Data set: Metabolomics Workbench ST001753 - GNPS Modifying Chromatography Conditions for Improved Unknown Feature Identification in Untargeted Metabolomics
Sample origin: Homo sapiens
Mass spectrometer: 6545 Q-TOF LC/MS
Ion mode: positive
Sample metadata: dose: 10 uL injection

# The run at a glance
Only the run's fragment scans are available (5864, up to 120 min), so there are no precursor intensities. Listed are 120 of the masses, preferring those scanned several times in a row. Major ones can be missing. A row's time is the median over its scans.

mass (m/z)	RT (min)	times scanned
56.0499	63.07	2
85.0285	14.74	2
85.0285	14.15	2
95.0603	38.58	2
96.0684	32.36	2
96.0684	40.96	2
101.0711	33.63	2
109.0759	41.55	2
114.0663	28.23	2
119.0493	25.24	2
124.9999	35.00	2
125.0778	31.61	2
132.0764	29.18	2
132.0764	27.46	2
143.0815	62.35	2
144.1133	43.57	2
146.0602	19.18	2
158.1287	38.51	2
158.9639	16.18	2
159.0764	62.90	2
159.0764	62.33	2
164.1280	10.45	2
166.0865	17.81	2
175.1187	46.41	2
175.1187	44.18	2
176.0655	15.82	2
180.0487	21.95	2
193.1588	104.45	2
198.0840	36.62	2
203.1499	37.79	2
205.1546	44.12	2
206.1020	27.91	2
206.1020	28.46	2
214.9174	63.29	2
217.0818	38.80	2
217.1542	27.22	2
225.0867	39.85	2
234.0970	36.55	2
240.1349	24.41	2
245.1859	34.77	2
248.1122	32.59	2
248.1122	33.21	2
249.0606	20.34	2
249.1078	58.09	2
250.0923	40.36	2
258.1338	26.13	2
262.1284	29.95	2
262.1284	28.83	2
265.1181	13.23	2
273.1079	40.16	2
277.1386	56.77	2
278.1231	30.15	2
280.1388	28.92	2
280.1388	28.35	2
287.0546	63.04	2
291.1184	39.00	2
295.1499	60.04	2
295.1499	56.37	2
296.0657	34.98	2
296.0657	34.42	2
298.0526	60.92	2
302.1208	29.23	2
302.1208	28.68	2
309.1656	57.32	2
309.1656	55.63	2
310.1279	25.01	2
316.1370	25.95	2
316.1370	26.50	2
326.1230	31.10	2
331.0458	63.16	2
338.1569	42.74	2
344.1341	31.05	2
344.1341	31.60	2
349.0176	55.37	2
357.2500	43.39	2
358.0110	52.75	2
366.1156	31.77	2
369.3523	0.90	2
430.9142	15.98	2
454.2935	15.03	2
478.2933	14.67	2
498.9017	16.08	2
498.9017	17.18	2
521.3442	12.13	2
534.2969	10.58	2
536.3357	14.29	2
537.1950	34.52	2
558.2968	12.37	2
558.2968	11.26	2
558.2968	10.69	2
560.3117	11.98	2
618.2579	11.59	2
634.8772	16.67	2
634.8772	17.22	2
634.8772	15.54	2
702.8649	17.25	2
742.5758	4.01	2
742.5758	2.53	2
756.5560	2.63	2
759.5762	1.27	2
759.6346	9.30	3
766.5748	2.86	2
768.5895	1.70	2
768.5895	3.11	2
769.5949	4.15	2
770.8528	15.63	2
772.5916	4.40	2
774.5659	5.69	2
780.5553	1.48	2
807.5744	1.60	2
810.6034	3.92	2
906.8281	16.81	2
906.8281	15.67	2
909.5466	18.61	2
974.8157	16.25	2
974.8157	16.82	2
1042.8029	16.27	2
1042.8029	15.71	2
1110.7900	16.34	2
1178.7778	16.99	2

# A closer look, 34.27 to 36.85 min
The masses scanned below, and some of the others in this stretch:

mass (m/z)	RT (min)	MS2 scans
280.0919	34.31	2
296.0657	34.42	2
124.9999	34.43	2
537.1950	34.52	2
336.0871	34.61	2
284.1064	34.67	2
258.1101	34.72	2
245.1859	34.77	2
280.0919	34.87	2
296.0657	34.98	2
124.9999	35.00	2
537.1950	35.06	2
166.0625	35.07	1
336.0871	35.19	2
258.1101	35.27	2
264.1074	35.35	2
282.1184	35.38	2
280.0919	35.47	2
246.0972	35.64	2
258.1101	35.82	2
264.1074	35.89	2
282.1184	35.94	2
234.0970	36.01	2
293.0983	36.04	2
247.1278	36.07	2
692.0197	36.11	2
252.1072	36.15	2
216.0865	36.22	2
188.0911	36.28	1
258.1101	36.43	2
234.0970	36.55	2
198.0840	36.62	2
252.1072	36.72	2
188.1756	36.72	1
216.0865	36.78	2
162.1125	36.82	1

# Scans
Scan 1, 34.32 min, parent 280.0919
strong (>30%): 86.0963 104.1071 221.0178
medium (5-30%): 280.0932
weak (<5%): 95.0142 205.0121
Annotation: Best structure, with high confidence: Glycero-3-phosphocholine, C[N+](C)(C)CCOP(=O)([O-])OCC(O)CO (C8H20NO6P, [M+Na]+).
Candidates for C8H20NO6P [M+Na]+, with the chance of each: Glycero-3-phosphocholine, C[N+](C)(C)CCOP(=O)([O-])OCC(O)CO (98%) | something else (2%)
Peaks: 86.0963 C5H12N+ | 104.1071 C5H14NO+ choline | 221.0178 C5H11NaO6P+ (piece *CCOP(=O)([O-])OCC(O)CO) | 280.0932 precursor

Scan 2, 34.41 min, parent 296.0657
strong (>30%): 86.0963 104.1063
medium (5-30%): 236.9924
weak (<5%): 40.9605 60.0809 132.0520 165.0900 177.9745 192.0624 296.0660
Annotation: Best structure, with high confidence: Glycero-3-phosphocholine, C[N+](C)(C)CCOP(=O)([O-])OCC(O)CO (C8H20NO6P, [M+K]+). Likely class: Glycerophospholipids.
Candidates for C8H20NO6P [M+K]+, with the chance of each: Glycero-3-phosphocholine, C[N+](C)(C)CCOP(=O)([O-])OCC(O)CO (94%) | something else (6%)
Peaks: 86.0963 C5H12N+ | 104.1063 C5H14NO+ choline | 236.9924 C5H11KO6P+ (piece *CCOP(=O)([O-])OCC(O)CO) | 296.0660 precursor

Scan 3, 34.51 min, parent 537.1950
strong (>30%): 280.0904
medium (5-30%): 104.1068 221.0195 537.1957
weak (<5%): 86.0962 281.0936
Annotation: The ion is C16H40N2NaO12P2+. Likely class: Glycerophospholipids.
Peaks: 104.1068 C5H14NO+ | 537.1957 precursor

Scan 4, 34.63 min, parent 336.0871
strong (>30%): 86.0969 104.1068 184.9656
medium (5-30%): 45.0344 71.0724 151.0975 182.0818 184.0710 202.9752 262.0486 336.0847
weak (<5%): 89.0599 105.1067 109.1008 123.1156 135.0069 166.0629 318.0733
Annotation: Small ions: 104.1068 C5H14NO+, 86.0969 C5H12N+. Commonly read as 104.1068 (choline), though other structures fit. No confident formula. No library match.

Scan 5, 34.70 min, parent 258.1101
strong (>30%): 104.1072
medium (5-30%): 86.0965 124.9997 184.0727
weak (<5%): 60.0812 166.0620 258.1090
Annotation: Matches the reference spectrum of Glycero-3-phosphocholine. Formula C8H20NO6P, ion [M+H]+, structure OCC(O)COP(=O)([O-])OCC[N+](C)(C)C. (Glycerophospholipids).
Peaks: 60.0812 C3H10N+ | 86.0965 C5H12N+ | 104.1072 C5H14NO+ | 124.9997 C2H6O4P+ | 166.0620 C5H13NO3P+ | 184.0727 C5H15NO4P+ | 258.1090 precursor

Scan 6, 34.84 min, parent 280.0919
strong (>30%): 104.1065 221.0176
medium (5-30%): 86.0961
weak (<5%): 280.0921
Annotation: Best structure, with high confidence: Glycero-3-phosphocholine, C[N+](C)(C)CCOP(=O)([O-])OCC(O)CO (C8H20NO6P, [M+Na]+). Likely class: Glycerophospholipids.
Candidates for C8H20NO6P [M+Na]+, with the chance of each: Glycero-3-phosphocholine, C[N+](C)(C)CCOP(=O)([O-])OCC(O)CO (98%) | something else (2%)
Peaks: 86.0961 C5H12N+ | 104.1065 C5H14NO+ choline | 221.0176 C5H11NaO6P+ (piece *CCOP(=O)([O-])OCC(O)CO) | 280.0921 precursor

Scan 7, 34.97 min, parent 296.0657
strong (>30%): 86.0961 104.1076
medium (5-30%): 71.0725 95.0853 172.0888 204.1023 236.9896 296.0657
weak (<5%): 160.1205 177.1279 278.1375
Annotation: Best structure, with high confidence: Glycero-3-phosphocholine, C[N+](C)(C)CCOP(=O)([O-])OCC(O)CO (C8H20NO6P, [M+K]+). Likely class: Glycerophospholipids.
Candidates for C8H20NO6P [M+K]+, with the chance of each: Glycero-3-phosphocholine, C[N+](C)(C)CCOP(=O)([O-])OCC(O)CO (93%) | something else (7%)
Peaks: 86.0961 C5H12N+ | 95.0853 C7H11+ | 104.1076 C5H14NO+ choline | 296.0657 precursor

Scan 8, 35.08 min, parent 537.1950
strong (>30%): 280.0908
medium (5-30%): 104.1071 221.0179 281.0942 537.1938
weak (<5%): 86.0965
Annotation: Comes out with scan 7, and the two masses fit one molecule, C8H20NO6P, as [M+K]+ there and [2M+Na]+ here. The ion is then C16H40N2NaO12P2+.
Peaks: 104.1071 C5H14NO+ | 280.0908 C8H20NNaO6P+ | 537.1938 precursor

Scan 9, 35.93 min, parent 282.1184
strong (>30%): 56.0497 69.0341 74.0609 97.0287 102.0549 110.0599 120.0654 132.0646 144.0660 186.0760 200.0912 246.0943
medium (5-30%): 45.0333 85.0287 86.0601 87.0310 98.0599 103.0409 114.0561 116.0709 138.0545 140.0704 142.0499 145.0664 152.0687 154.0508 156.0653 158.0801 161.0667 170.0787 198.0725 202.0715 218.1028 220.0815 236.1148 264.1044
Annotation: Ion C10H20NO8+, likely [M+H]+ of C10H19NO8; structure open.
Candidates for C10H19NO8 [M+H]+, with the chance of each: CC(O)C(NCC1(O)OCC(O)C(O)C1O)C(=O)O (9%) | CC(O)C(NCC(=O)C(O)C(O)C(O)CO)C(=O)O (6%) | CC(O)C(NC(C=O)C(O)C(O)C(O)CO)C(=O)O (in silico) (6%) | N-(1-Deoxy-1-fructosyl)threonine, CC(O)C(NCC1(O)OC(CO)C(O)C1O)C(=O)O (4%) | something else (75%)
Peaks: 45.0333 C2H5O+ | 56.0497 C3H6N+ | 69.0341 C4H5O+ | 74.0609 C3H8NO+ | 85.0287 C4H5O2+ | 86.0601 C4H8NO+ | 97.0287 C5H5O2+ | 98.0599 C5H8NO+ | 102.0549 C4H8NO2+ | 103.0409 C7H5N+• | 110.0599 C6H8NO+ | 116.0709 C5H10NO2+ | 120.0654 C4H10NO3+ | 132.0646 C5H10NO3+ | 138.0545 C7H8NO2+ | 140.0704 C7H10NO2+ | 142.0499 C6H8NO3+ | 144.0660 C6H10NO3+ | 156.0653 C7H10NO3+ | 158.0801 C7H12NO3+ | 186.0760 C8H12NO4+ | 200.0912 C9H14NO4+ | 202.0715 C8H12NO5+ | 218.1028 C9H16NO5+ | 220.0815 C8H14NO6+

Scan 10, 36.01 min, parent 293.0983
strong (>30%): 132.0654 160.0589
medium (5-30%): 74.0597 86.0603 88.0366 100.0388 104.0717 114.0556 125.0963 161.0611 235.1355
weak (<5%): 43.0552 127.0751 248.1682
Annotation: Best ion formula, uncertain: C10H17N2O8+. Another ion of the same compound would help confirm this.
Peaks: 43.0552 C3H7+ | 74.0597 C3H8NO+ | 86.0603 C4H8NO+ | 100.0388 C4H6NO2+ | 114.0556 C5H8NO2+ | 125.0963 C8H13O+ | 127.0751 C7H11O2+ | 132.0654 C5H10NO3+

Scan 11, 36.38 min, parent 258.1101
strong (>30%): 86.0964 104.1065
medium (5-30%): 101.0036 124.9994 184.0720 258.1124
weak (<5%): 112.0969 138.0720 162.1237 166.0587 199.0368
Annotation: Putatively Glycero-3-phosphocholine (C8H21NO6P, [M]+): [N+](C)(C)(C)CCOP(=O)(O)OCC(O)CO. Class: Glycerophospholipids.
Peaks: 86.0964 C5H12N+ | 104.1065 C5H14NO+ | 124.9994 C2H6O4P+ | 258.1124 precursor

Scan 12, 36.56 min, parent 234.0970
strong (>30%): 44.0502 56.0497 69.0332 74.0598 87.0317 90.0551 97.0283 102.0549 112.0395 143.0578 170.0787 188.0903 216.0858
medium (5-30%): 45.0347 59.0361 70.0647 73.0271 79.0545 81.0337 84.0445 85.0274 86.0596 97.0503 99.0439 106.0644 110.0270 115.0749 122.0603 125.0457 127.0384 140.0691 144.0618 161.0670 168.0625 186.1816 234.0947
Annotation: The ion is C9H16NO6+. Likely class: Carboxylic acids and derivatives.
Peaks: 44.0502 C2H6N+ | 56.0497 C3H6N+ | 69.0332 C4H5O+ | 70.0647 C4H8N+ | 74.0598 C3H8NO+ | 79.0545 C6H7+ | 81.0337 C5H5O+ | 84.0445 C4H6NO+ | 85.0274 C4H5O2+ | 86.0596 C4H8NO+ | 90.0551 C3H8NO2+ | 97.0283 C5H5O2+ | 99.0439 C5H7O2+ | 102.0549 C4H8NO2+ | 106.0644 C7H8N+ | 112.0395 C5H6NO2+ | 115.0749 C6H11O2+ | 122.0603 C7H8NO+ | 127.0384 C6H7O3+ | 216.0858 C9H14NO5+ | 234.0947 precursor

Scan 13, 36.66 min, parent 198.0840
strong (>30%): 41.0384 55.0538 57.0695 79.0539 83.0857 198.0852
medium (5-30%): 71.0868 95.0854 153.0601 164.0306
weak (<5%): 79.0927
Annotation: Small ions: 41.0384 C3H5+. No confident formula. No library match.

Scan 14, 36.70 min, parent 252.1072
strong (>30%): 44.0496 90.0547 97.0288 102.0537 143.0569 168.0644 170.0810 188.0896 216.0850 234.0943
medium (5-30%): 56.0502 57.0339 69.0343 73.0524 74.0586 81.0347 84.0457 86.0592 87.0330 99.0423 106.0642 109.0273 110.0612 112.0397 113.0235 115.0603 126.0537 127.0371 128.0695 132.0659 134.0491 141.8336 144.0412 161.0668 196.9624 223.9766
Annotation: Ion C9H18NO7+, likely [M+H]+ of C9H17NO7; structure open. Likely class: Carboxylic acids and derivatives.
Candidates for C9H17NO7 [M+H]+, with the chance of each: N-(1-Deoxy-1-fructosyl)alanine, CC(NCC1(O)OC(CO)C(O)C1O)C(=O)O (17%) | N-(1-deoxy-fructopyranos-1-yl)-alanine betaine, CC(NCC1(O)OCC(O)C(O)C1O)C(=O)O (11%) | CC(NCC(=O)C(O)C(O)C(O)CO)C(=O)O (6%) | CC(NC(C=O)C(O)C(O)C(O)CO)C(=O)O (4%) | CC(NC1(CO)OCC(O)C(O)C1O)C(=O)O (4%) | something else (58%)
Peaks: 44.0496 C2H6N+ | 56.0502 C3H6N+ | 57.0339 C3H5O+ | 69.0343 C4H5O+ | 86.0592 C4H8NO+ | 90.0547 C3H8NO2+ | 97.0288 C5H5O2+ | 106.0642 C7H8N+ | 109.0273 C6H5O2+ | 112.0397 C5H6NO2+ | 113.0235 C5H5O3+ | 128.0695 C6H10NO2+ | 132.0659 C5H10NO3+ | 168.0644 C8H10NO3+ | 170.0810 C8H12NO3+

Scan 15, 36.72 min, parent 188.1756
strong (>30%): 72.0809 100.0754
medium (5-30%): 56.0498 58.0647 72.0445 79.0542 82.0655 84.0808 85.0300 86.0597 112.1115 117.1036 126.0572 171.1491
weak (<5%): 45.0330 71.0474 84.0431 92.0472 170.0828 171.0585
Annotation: Formula C9H21N3O, ion [M+H]+. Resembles N1-Acetylspermidine (CC(=O)NCCCNCCCCN) but not peak for peak; possibly an isomer. (Organic acids and derivatives > Carboximidic acids and derivatives).
Peaks: 58.0647 C3H8N+ | 72.0445 C3H6NO+ | 72.0809 C4H10N+ | 84.0808 C5H10N+ | 100.0754 C5H10NO+ | 112.1115 C7H14N+ | 171.1491 C9H19N2O+

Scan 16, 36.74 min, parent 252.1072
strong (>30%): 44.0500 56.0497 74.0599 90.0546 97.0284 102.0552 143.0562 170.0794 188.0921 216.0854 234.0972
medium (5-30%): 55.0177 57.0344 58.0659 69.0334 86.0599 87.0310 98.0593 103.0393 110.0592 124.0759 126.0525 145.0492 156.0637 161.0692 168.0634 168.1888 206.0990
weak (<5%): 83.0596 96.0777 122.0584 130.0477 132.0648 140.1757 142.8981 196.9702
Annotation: Ion C9H18NO7+, likely [M+H]+ of C9H17NO7; structure open.
Candidates for C9H17NO7 [M+H]+, with the chance of each: N-(1-Deoxy-1-fructosyl)alanine, CC(NCC1(O)OC(CO)C(O)C1O)C(=O)O (17%) | N-(1-deoxy-fructopyranos-1-yl)-alanine betaine, CC(NCC1(O)OCC(O)C(O)C1O)C(=O)O (11%) | CC(NCC(=O)C(O)C(O)C(O)CO)C(=O)O (6%) | CC(NC(C=O)C(O)C(O)C(O)CO)C(=O)O (4%) | CC(NC1(CO)OCC(O)C(O)C1O)C(=O)O (4%) | something else (58%)
Peaks: 44.0500 C2H6N+ | 55.0177 C3H3O+ | 56.0497 C3H6N+ | 57.0344 C3H5O+ | 58.0659 C3H8N+ | 69.0334 C4H5O+ | 74.0599 C3H8NO+ | 86.0599 C4H8NO+ | 90.0546 C3H8NO2+ | 97.0284 C5H5O2+ | 98.0593 C5H8NO+ | 102.0552 C4H8NO2+ | 103.0393 C4H7O3+ | 110.0592 C6H8NO+ | 124.0759 C7H10NO+ | 132.0648 C5H10NO3+ | 145.0492 C6H9O4+ | 188.0921 C8H14NO4+ | 216.0854 C9H14NO5+ | 234.0972 C9H16NO6+

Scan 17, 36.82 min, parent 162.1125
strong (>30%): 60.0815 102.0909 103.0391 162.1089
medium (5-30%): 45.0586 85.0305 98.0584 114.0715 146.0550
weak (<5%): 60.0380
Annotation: Precursor loses C3H9N to 103.0391, C2H4O2 to 102.0909. Ranked ion formulas (unconfirmed): C7H16NO3+, score 0.71. If C7H16NO3+: assigned product ions: 103.0391 C4H7O3+, 102.0909 C5H12NO+, 60.0815 C3H10N+. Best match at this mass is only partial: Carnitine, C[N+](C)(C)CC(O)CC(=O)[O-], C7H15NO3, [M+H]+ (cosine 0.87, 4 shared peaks).

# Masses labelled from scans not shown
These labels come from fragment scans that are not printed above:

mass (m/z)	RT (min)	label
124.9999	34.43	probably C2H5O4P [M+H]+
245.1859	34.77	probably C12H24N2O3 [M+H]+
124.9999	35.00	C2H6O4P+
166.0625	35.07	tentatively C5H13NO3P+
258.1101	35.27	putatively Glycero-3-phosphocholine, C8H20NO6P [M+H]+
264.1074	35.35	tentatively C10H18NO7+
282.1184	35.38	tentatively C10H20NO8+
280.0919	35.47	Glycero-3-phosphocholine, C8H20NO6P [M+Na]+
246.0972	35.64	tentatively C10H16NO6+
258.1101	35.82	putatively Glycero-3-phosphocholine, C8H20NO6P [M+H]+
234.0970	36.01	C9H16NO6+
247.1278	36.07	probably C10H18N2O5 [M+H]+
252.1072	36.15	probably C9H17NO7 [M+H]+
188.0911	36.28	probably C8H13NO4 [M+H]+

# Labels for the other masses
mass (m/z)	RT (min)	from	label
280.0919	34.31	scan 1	Glycero-3-phosphocholine, C8H20NO6P [M+Na]+
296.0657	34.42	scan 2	Glycero-3-phosphocholine, C8H20NO6P [M+K]+
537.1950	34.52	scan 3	C16H40N2NaO12P2+
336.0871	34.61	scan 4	not assigned
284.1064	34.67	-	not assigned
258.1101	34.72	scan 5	putatively Glycero-3-phosphocholine, C8H20NO6P [M+H]+
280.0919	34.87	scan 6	Glycero-3-phosphocholine, C8H20NO6P [M+Na]+
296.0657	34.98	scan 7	Glycero-3-phosphocholine, C8H20NO6P [M+K]+
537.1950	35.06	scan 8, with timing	probably [2M+Na]+ of the molecule that gives 296.0657 (Glycero-3-phosphocholine)
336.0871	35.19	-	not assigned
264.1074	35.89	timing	probably [M+H-H2O]+ of the molecule that gives 282.1184 (C10H19NO8)
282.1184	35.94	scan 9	probably C10H19NO8 [M+H]+
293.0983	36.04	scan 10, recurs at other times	tentatively C10H17N2O8+ (perhaps background, or a peak's tail)
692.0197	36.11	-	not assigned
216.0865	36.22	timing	probably [M+H-2H2O]+ of the molecule that gives 252.1072 (C9H17NO7)
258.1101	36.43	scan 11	putatively Glycero-3-phosphocholine, C8H21NO6P [M]+
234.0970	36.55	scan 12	C9H16NO6+
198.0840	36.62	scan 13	not assigned
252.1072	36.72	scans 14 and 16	probably C9H17NO7 [M+H]+
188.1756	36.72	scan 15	tentatively N1-Acetylspermidine or an isomer, C9H21N3O [M+H]+
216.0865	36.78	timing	probably [M+H-2H2O]+ of the molecule that gives 252.1072 (C9H17NO7)
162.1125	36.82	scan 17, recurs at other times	not assigned (perhaps background, or a peak's tail)

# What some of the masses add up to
- At 34.98 min, 2 masses probably come from one molecule, Glycero-3-phosphocholine (C8H20NO6P): 296.0657 [M+K]+ and 537.1950 [2M+Na]+.
- At 35.94 min, 2 masses probably come from one molecule, C10H19NO8: 282.1184 [M+H]+ and 264.1074 [M+H-H2O]+.
- At 36.15 min, 2 masses probably come from one molecule, C9H17NO7: 252.1072 [M+H]+ and 216.0865 [M+H-2H2O]+.
- At 36.72 min, 2 masses probably come from one molecule, C9H17NO7: 252.1072 [M+H]+ and 216.0865 [M+H-2H2O]+.